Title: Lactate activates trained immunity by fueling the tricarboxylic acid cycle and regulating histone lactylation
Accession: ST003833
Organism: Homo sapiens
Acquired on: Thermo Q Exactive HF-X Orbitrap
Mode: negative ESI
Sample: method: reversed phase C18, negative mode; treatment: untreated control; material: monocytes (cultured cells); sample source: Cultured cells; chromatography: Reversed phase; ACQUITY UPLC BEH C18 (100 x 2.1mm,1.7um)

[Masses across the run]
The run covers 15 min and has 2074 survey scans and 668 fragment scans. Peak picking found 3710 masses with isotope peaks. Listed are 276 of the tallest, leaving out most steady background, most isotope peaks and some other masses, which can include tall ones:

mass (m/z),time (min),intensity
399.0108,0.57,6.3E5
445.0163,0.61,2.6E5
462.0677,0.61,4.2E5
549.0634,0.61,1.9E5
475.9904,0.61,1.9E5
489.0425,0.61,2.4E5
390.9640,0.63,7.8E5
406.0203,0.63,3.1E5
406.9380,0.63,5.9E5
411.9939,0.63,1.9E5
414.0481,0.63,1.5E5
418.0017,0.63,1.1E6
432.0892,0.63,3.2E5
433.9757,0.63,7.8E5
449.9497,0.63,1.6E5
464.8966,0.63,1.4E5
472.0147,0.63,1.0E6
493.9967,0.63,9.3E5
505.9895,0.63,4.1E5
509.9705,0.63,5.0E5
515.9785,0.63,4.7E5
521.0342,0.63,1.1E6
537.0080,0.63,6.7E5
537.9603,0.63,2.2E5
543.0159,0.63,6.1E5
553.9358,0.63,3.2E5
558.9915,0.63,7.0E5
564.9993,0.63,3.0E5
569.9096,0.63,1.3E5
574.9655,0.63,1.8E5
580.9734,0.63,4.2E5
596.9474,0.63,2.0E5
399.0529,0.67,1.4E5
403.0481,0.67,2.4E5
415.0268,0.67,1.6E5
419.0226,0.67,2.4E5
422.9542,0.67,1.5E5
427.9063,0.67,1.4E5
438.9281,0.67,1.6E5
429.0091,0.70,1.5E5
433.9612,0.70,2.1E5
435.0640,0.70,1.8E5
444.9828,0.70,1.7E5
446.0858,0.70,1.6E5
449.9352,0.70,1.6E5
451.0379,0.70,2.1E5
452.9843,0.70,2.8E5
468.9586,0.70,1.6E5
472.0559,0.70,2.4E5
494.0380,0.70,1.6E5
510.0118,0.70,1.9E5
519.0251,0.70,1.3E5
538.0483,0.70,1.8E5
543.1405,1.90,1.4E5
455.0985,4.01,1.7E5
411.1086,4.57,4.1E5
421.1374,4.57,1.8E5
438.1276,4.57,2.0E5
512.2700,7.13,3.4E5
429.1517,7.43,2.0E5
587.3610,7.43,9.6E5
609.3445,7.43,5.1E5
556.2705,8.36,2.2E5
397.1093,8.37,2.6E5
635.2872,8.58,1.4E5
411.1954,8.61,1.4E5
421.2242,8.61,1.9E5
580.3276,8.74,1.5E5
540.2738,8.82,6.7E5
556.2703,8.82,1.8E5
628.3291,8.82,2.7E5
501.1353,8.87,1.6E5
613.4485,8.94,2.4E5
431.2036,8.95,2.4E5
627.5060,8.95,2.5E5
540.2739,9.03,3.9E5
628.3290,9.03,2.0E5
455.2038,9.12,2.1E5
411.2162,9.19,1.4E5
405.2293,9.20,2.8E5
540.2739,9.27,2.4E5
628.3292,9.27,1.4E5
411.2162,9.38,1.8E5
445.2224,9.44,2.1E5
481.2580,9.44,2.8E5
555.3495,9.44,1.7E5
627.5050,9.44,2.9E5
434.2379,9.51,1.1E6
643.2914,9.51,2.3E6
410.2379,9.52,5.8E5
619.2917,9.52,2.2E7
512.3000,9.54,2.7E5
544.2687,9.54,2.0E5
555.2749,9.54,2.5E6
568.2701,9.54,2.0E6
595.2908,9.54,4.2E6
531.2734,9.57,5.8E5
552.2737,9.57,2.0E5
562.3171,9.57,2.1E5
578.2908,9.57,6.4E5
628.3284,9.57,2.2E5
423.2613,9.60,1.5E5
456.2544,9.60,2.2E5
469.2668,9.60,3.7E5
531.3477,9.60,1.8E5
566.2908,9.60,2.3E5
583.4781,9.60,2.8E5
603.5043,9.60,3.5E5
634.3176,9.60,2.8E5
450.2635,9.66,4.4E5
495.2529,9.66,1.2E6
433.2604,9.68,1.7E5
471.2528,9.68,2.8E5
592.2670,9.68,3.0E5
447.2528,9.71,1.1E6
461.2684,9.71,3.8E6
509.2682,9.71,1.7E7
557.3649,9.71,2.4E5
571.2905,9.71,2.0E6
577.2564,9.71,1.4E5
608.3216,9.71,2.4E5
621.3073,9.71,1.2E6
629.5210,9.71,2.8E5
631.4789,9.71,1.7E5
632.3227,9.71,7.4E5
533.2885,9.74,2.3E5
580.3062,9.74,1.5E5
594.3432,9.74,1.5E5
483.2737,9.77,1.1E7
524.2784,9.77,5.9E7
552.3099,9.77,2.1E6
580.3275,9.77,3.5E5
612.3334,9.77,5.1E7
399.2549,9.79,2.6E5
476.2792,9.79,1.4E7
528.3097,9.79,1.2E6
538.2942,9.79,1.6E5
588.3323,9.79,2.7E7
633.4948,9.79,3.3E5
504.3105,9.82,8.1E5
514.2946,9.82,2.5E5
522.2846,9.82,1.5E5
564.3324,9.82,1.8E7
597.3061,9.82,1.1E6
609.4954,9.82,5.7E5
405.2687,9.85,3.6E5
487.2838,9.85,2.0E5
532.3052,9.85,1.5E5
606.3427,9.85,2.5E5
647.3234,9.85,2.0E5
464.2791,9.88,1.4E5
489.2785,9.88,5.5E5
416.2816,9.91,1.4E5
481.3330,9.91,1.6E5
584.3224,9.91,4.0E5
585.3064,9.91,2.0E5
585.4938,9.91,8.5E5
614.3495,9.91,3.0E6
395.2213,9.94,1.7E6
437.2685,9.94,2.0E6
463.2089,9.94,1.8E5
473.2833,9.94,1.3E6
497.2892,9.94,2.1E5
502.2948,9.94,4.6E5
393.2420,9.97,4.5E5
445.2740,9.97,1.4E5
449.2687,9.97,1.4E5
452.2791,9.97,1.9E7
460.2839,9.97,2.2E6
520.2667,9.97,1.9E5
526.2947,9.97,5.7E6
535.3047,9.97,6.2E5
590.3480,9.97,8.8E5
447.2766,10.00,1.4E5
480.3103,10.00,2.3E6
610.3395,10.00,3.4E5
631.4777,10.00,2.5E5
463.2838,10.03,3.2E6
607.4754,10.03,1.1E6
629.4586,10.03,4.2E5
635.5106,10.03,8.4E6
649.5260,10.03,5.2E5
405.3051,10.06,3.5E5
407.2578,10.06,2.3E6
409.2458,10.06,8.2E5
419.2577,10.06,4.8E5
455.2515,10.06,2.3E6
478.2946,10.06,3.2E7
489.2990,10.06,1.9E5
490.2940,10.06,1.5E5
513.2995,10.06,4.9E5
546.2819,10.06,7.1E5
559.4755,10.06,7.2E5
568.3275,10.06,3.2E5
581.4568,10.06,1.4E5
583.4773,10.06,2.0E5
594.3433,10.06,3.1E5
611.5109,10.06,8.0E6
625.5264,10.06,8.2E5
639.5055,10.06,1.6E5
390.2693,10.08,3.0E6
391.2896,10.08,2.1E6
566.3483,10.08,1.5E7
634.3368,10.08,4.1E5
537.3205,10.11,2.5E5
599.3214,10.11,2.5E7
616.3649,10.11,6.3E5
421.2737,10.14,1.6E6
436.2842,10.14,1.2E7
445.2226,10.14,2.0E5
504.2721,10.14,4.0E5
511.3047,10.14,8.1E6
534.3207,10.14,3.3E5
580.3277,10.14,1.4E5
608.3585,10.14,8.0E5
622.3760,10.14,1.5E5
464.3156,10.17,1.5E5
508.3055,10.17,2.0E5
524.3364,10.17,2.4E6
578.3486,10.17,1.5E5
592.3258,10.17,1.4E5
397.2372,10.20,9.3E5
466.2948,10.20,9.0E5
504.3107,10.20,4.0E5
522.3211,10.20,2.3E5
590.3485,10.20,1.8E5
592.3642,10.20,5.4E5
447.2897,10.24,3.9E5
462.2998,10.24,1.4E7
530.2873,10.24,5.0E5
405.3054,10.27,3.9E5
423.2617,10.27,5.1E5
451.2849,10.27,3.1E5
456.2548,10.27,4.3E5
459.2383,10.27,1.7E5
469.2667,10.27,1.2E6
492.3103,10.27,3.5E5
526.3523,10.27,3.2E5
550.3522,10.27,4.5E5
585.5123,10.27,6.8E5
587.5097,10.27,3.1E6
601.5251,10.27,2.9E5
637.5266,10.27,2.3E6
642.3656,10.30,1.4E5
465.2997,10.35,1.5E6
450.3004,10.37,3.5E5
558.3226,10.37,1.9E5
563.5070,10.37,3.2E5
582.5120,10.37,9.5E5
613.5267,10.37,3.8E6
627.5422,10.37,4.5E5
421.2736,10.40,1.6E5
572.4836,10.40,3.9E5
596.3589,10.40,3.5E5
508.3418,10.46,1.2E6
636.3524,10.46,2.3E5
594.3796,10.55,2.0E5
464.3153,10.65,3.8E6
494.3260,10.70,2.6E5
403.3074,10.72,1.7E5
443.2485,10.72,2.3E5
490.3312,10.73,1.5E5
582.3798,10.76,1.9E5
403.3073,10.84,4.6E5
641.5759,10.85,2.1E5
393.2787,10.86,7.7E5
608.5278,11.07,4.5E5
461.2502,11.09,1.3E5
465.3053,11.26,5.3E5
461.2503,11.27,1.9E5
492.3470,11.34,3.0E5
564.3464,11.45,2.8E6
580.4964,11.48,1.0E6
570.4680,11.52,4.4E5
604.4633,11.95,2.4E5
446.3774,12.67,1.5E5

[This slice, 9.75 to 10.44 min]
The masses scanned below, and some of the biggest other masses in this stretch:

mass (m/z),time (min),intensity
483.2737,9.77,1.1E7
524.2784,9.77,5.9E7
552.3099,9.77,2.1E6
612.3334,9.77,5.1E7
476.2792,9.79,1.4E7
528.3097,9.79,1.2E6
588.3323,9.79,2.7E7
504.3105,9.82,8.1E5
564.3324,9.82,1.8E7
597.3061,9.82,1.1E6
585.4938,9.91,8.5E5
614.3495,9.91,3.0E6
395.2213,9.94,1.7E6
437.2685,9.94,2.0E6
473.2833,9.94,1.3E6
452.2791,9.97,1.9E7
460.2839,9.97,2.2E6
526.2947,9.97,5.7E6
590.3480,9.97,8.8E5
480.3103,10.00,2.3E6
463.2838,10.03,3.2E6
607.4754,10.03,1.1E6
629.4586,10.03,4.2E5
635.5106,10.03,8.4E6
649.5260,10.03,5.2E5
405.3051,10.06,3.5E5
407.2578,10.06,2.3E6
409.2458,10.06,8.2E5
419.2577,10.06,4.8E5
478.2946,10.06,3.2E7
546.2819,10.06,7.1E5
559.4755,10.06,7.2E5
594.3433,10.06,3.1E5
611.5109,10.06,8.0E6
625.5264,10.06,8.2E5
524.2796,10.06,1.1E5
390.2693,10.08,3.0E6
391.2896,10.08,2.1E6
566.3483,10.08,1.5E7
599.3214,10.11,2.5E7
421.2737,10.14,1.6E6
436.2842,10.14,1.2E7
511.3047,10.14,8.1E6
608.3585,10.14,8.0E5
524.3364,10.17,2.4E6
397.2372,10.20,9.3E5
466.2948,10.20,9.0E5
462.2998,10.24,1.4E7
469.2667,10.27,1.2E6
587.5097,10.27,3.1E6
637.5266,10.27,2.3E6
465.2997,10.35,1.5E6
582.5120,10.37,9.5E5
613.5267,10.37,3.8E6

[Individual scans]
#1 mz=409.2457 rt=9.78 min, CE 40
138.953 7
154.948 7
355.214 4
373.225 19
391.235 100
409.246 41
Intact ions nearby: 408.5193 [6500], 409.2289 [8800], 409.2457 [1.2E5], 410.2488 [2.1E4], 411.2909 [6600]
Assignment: Candidate ion formulas, none certain: C19H37O9- 0.82; C20H33N4O5- 0.14. Top candidate: [M-H]- of C19H38O9. Assuming C19H37O9-: assigned ions: 391.235 C19H35O8-, 373.225 C19H33O7-, 355.214 C19H31O6-. Mass differences fit H2O to 391.235, 2 H2O to 373.225.

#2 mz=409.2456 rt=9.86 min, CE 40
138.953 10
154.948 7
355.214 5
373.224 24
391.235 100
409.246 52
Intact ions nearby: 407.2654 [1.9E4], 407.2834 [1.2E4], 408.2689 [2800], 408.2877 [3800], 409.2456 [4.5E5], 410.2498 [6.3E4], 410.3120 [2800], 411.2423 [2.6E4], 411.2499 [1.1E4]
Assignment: Candidate ion formulas, none certain: C19H37O9- 0.83; C20H33N4O5- 0.11. Top candidate: [M-H]- of C19H38O9. Assuming C19H37O9-: peaks explained: 391.235 C19H35O8-, 373.224 C19H33O7-, 355.214 C19H31O6-. Mass differences fit H2O to 391.235, 2 H2O to 373.224.

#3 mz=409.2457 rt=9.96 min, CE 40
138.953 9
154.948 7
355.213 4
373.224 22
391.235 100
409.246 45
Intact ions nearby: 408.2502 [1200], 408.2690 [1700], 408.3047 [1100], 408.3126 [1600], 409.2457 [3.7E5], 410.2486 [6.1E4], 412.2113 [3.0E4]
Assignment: Candidate ion formulas, none certain: C19H37O9- 0.81; C20H33N4O5- 0.11. Top candidate: [M-H]- of C19H38O9. Assuming C19H37O9-: fragments: 391.235 C19H35O8-, 373.224 C19H33O7-, 355.213 C19H31O6-. Mass differences fit H2O to 391.235, 2 H2O to 373.224.

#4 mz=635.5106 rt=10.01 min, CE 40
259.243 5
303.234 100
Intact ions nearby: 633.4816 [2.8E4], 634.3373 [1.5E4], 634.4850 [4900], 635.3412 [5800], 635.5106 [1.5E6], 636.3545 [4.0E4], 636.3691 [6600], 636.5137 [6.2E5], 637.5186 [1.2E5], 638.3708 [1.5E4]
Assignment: Candidate ion formulas, none certain: C35H71O9- 0.80. Assuming C35H71O9-: assigned product ions: 303.234 C20H31O2-, 259.243 C19H31-.

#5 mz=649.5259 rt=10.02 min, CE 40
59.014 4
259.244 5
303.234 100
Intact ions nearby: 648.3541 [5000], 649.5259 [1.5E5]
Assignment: Candidate ion formulas, none certain: C36H73O9- 0.57. Assuming C36H73O9-: fragment formulas: 303.234 C20H31O2-, 259.244 C19H31-, 59.014 C2H3O2-.

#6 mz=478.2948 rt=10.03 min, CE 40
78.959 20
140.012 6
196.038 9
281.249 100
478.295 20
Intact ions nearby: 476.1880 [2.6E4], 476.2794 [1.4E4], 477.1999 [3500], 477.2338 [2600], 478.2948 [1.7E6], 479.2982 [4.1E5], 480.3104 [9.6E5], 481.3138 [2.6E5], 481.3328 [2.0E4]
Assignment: Fragments are those of a lysophosphatidylethanolamine. Mass fits LPE 18:1, C23H46NO7P, as [M-H]-. The chain is known only by its carbons and double bonds.
Assigned peaks: 78.959 = O3P-; 140.012 = C2H7NO4P-; 196.038 = C5H11NO5P-; 281.249 = C18H33O2-; 478.295 = precursor

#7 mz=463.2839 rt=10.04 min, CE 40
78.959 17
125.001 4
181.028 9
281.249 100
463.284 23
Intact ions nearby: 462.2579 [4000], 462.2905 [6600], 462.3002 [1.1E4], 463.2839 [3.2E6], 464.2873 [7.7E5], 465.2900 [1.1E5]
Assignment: C23H44O7P-; most likely C23H45O7P as [M-H]-. No structure assigned. Likely class: Glycerophospholipids.
Assigned peaks: 78.959 = O3P-; 125.001 = C2H6O4P-; 181.028 = C5H10O5P-; 281.249 = C18H33O2-; 463.284 = precursor
Possible structures for C23H45O7P [M-H]- (probability): CCCCCCCCC=CCCCCCCCC(=O)OCC(O)COP(=O)(O)OCC, p=49%; CCCCCCCCC=CCCCCCCCC(=O)OC(CO)COP(=O)(O)OCC (in silico), p=5%; something else, p=46%

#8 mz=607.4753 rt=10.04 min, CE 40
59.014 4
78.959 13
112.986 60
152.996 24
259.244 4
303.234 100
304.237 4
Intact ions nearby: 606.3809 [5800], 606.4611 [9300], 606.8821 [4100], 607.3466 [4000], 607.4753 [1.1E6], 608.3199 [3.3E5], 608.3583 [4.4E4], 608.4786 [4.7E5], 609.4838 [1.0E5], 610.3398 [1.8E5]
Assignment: Composition C40H63O4-; not identified further. Likely class: Fatty Acyls.
Assigned peaks: 59.014 = C2H3O2-; 259.244 = C19H31-; 303.234 = C20H31O2-

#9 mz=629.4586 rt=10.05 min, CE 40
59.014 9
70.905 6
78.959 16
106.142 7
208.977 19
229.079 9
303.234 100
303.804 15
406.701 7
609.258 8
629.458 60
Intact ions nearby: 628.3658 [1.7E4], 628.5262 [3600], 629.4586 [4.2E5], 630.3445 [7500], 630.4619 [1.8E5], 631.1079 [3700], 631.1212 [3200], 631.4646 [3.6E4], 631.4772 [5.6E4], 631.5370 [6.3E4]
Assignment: Best ion formula, uncertain: C40H62NaO4-. This ion alone may not settle the call.
Assigned peaks: 59.014 = C2H3O2-; 303.234 = C20H31O2-; 629.458 = precursor

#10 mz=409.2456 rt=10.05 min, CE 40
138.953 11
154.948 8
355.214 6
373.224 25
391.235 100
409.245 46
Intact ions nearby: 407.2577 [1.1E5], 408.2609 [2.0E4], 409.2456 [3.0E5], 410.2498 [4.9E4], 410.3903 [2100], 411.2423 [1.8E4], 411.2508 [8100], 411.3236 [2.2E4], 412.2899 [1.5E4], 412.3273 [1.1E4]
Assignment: Candidate ion formulas, none certain: C19H37O9- 0.85; C20H33N4O5- 0.09. Top candidate: [M-H]- of C19H38O9. Assuming C19H37O9-: peaks explained: 391.235 C19H35O8-, 373.224 C19H33O7-, 355.214 C19H31O6-. Mass differences fit H2O to 391.235, 2 H2O to 373.224.

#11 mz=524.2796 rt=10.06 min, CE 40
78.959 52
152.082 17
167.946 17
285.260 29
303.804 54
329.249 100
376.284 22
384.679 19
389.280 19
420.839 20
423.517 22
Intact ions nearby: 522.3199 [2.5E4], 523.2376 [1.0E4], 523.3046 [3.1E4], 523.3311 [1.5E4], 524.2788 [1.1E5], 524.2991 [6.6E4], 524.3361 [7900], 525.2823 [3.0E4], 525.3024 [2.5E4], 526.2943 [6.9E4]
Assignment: Composition C27H43NO7P-; not identified further. Likely class: Glycerophospholipids. This scan alone may not settle the call.
Assigned peaks: 78.959 = O3P-; 285.260 = C21H33-; 329.249 = C22H33O2-

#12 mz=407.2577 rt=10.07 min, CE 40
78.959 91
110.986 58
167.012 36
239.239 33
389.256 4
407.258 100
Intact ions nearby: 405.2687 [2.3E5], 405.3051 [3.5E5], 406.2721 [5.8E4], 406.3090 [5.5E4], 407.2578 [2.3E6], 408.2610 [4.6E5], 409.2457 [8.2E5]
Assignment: Composition C20H40O6P-; not identified further.
Assigned peaks: 78.959 = O3P-; 110.986 = CH4O4P-; 167.012 = C4H8O5P-; 239.239 = C16H31O-; 407.258 = precursor

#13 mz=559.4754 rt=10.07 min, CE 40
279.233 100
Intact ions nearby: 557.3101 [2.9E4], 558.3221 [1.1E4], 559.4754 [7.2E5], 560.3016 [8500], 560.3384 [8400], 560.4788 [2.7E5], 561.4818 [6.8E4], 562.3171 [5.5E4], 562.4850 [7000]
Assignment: Possibly a dimer of the ion at 279.233. Candidate ion formulas, none certain: C36H63O4- 0.50.

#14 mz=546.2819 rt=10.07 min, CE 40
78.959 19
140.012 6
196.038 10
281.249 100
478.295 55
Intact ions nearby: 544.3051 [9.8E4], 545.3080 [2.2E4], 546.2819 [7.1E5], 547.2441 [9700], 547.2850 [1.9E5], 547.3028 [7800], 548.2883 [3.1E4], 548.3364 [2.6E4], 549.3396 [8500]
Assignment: Appears at about the same time as scan 6, and together they fit one molecule, C23H46NO7P, as [M-H]- there and [M-H+HCOONa]- here. A weak lead: LPE 18:1, C23H46NO7P, [M-H+HCOONa]-. This ion alone may not settle the call.
Assigned peaks: 78.959 = O3P-; 281.249 = C18H33O2-

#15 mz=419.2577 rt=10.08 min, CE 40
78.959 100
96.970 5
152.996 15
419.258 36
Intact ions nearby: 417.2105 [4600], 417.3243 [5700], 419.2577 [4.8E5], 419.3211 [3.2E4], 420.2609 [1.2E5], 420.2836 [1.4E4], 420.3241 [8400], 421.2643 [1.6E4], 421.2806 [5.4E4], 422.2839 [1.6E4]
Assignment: A weak lead: LPA O-18:2, C21H41O6P, [M-H]-.
Assigned peaks: 78.959 = O3P-; 96.970 = H2O4P-; 152.996 = C3H6O5P-; 419.258 = precursor

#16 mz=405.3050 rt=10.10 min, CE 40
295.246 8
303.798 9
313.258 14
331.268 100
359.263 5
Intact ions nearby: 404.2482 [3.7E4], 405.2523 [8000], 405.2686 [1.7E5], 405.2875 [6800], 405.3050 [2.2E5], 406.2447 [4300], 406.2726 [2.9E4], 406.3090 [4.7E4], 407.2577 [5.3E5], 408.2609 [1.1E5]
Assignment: Candidate ion formulas, none certain: C22H45O4S- 0.67. Top candidate: [M-H]- of C22H46O4S. Assuming C22H45O4S-: assigned ions: 359.263 C20H39O3S-, 331.268 C19H39O2S-, 313.258 C19H37OS-, 295.246 C19H35S-.

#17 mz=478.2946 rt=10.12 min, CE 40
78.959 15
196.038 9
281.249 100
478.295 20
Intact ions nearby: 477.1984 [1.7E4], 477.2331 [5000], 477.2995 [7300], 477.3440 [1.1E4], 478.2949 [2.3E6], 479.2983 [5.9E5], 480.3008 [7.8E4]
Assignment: lysophosphatidylethanolamine; LPE 18:1; C23H46NO7P; [M-H]-. Double-bond position and branching are not determined.
Assigned peaks: 78.959 = O3P-; 196.038 = C5H11NO5P-; 281.249 = C18H33O2-; 478.295 = precursor

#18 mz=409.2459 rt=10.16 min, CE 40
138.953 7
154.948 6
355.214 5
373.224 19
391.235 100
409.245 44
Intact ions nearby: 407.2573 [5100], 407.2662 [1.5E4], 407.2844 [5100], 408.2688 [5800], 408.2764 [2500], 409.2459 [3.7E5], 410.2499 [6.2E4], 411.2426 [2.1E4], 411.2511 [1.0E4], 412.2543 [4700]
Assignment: Candidate ion formulas, none certain: C19H37O9- 0.65; C20H33N4O5- 0.26; C20H41O4S2- 0.09. Top candidate: [M-H]- of C19H38O9. Assuming C19H37O9-: fragment formulas: 391.235 C19H35O8-, 373.224 C19H33O7-, 355.214 C19H31O6-. Mass differences fit H2O to 391.235, 2 H2O to 373.224.

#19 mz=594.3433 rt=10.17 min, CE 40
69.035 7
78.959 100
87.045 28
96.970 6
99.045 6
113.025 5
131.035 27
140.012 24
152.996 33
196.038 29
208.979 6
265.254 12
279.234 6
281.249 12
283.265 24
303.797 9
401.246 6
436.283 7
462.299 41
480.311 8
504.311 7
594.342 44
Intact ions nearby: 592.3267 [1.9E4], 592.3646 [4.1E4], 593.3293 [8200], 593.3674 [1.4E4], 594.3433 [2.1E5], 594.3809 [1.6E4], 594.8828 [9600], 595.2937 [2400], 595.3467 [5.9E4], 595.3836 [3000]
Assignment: Best ion formula, uncertain: C28H53NO10P-. Likely class: Glycerophospholipids.
Assigned peaks: 69.035 = C4H5O-; 78.959 = O3P-; 87.045 = C4H7O2-; 96.970 = H2O4P-; 99.045 = C5H7O2-; 113.025 = C5H5O3-; 131.035 = C5H7O4-; 140.012 = C2H7NO4P-; 152.996 = C3H6O5P-; 196.038 = C5H11NO5P-; 265.254 = C18H33O-; 279.234 = C18H31O2-; 281.249 = C18H33O2-; 283.265 = C18H35O2-; 401.246 = C21H38O5P-; 436.283 = C21H43NO6P-; 462.299 = C23H45NO6P-; 480.311 = C23H47NO7P-; 504.311 = C25H47NO7P- (C3H6O3 lost); 594.342 = precursor

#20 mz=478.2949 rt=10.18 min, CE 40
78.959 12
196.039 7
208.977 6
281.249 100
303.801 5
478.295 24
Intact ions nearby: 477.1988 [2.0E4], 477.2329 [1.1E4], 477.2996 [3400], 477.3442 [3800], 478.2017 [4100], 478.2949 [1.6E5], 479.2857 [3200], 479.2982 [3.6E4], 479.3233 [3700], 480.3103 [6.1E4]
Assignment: Fragments are those of a lysophosphatidylethanolamine. Mass fits LPE 18:1, C23H46NO7P, as [M-H]-. The chain is known only by its carbons and double bonds.
Assigned peaks: 78.959 = O3P-; 196.039 = C5H11NO5P-; 281.249 = C18H33O2-; 478.295 = precursor

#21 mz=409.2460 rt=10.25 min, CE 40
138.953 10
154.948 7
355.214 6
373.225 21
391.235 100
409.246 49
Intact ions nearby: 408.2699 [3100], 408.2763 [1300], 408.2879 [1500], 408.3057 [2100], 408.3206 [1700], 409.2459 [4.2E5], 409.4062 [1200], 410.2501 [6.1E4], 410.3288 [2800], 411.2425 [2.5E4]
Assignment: Candidate ion formulas, none certain: C19H37O9- 0.57; C20H33N4O5- 0.37. Top candidate: [M-H]- of C19H38O9. Assuming C19H37O9-: assigned ions: 391.235 C19H35O8-, 373.225 C19H33O7-, 355.214 C19H31O6-. Mass differences fit H2O to 391.235, 2 H2O to 373.225.

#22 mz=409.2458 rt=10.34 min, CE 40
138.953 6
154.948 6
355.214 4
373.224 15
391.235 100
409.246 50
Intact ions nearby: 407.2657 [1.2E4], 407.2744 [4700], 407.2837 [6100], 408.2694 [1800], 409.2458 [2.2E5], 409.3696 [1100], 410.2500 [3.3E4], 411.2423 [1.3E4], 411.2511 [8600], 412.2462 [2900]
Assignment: Candidate ion formulas, none certain: C19H37O9- 0.75; C20H33N4O5- 0.17. Top candidate: [M-H]- of C19H38O9. Assuming C19H37O9-: fragment formulas: 391.235 C19H35O8-, 373.224 C19H33O7-, 355.214 C19H31O6-. Mass differences fit H2O to 391.235, 2 H2O to 373.224.

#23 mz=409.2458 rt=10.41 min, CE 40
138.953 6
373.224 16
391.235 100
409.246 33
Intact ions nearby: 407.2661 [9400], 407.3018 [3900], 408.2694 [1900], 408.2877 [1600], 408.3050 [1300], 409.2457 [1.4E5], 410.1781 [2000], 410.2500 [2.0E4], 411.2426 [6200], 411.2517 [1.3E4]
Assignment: Candidate ion formulas, none certain: C19H37O9- 0.76; C20H33N4O5- 0.14; C20H41O4S2- 0.10. Top candidate: [M-H]- of C19H38O9. Assuming C19H37O9-: fragments: 391.235 C19H35O8-, 373.224 C19H33O7-. Mass differences fit H2O to 391.235, 2 H2O to 373.224.

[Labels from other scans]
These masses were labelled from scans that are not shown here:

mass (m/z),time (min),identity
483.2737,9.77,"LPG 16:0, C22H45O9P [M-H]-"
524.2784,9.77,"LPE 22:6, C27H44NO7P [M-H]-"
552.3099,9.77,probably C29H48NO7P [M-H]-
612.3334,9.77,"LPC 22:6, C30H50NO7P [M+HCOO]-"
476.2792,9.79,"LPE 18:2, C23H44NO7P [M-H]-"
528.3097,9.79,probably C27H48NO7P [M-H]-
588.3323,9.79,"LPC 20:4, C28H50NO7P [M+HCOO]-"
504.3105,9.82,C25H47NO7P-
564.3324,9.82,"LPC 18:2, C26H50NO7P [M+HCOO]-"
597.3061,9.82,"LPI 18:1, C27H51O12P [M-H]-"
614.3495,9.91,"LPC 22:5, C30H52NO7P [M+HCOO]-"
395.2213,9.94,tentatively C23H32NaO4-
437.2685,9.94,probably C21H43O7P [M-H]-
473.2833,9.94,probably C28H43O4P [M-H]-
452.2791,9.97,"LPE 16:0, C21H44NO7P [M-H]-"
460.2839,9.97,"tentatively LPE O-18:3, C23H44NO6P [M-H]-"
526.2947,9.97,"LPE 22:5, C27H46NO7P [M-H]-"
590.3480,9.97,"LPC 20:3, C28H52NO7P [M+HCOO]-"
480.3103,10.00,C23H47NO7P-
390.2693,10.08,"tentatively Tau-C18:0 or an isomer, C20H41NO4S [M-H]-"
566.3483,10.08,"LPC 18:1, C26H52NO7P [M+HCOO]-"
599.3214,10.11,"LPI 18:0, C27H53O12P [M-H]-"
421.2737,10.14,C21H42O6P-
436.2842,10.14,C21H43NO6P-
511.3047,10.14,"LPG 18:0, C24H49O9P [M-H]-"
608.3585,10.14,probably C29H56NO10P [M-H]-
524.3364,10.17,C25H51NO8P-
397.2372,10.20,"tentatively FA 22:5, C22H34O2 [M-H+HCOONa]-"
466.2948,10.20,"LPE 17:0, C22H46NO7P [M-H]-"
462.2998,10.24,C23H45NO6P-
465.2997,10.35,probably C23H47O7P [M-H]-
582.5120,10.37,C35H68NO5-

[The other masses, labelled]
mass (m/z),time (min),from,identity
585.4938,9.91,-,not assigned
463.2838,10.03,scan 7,probably C23H45O7P [M-H]-
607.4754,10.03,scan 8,C40H63O4-
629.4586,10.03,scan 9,tentatively C40H62NaO4-
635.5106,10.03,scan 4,not assigned
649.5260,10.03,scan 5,not assigned
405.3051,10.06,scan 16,not assigned
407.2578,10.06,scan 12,C20H40O6P-
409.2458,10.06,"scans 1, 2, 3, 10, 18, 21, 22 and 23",not assigned
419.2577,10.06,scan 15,"tentatively LPA O-18:2, C21H41O6P [M-H]-"
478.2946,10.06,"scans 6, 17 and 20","LPE 18:1, C23H46NO7P [M-H]-"
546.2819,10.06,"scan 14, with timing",probably [M-H+HCOONa]- of the molecule that gives 478.2946 (LPE 18:1)
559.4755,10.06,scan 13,not assigned
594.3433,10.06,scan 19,tentatively C28H53NO10P-
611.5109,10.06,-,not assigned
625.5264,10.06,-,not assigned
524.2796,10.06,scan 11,probably C27H43NO7P-
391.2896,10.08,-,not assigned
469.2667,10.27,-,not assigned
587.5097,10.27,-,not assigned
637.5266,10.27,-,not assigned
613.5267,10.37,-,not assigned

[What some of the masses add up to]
- At 10.06 min, 2 masses probably come from one molecule, LPE 18:1 (C23H46NO7P): 478.2946 [M-H]- and 546.2819 [M-H+HCOONa]-.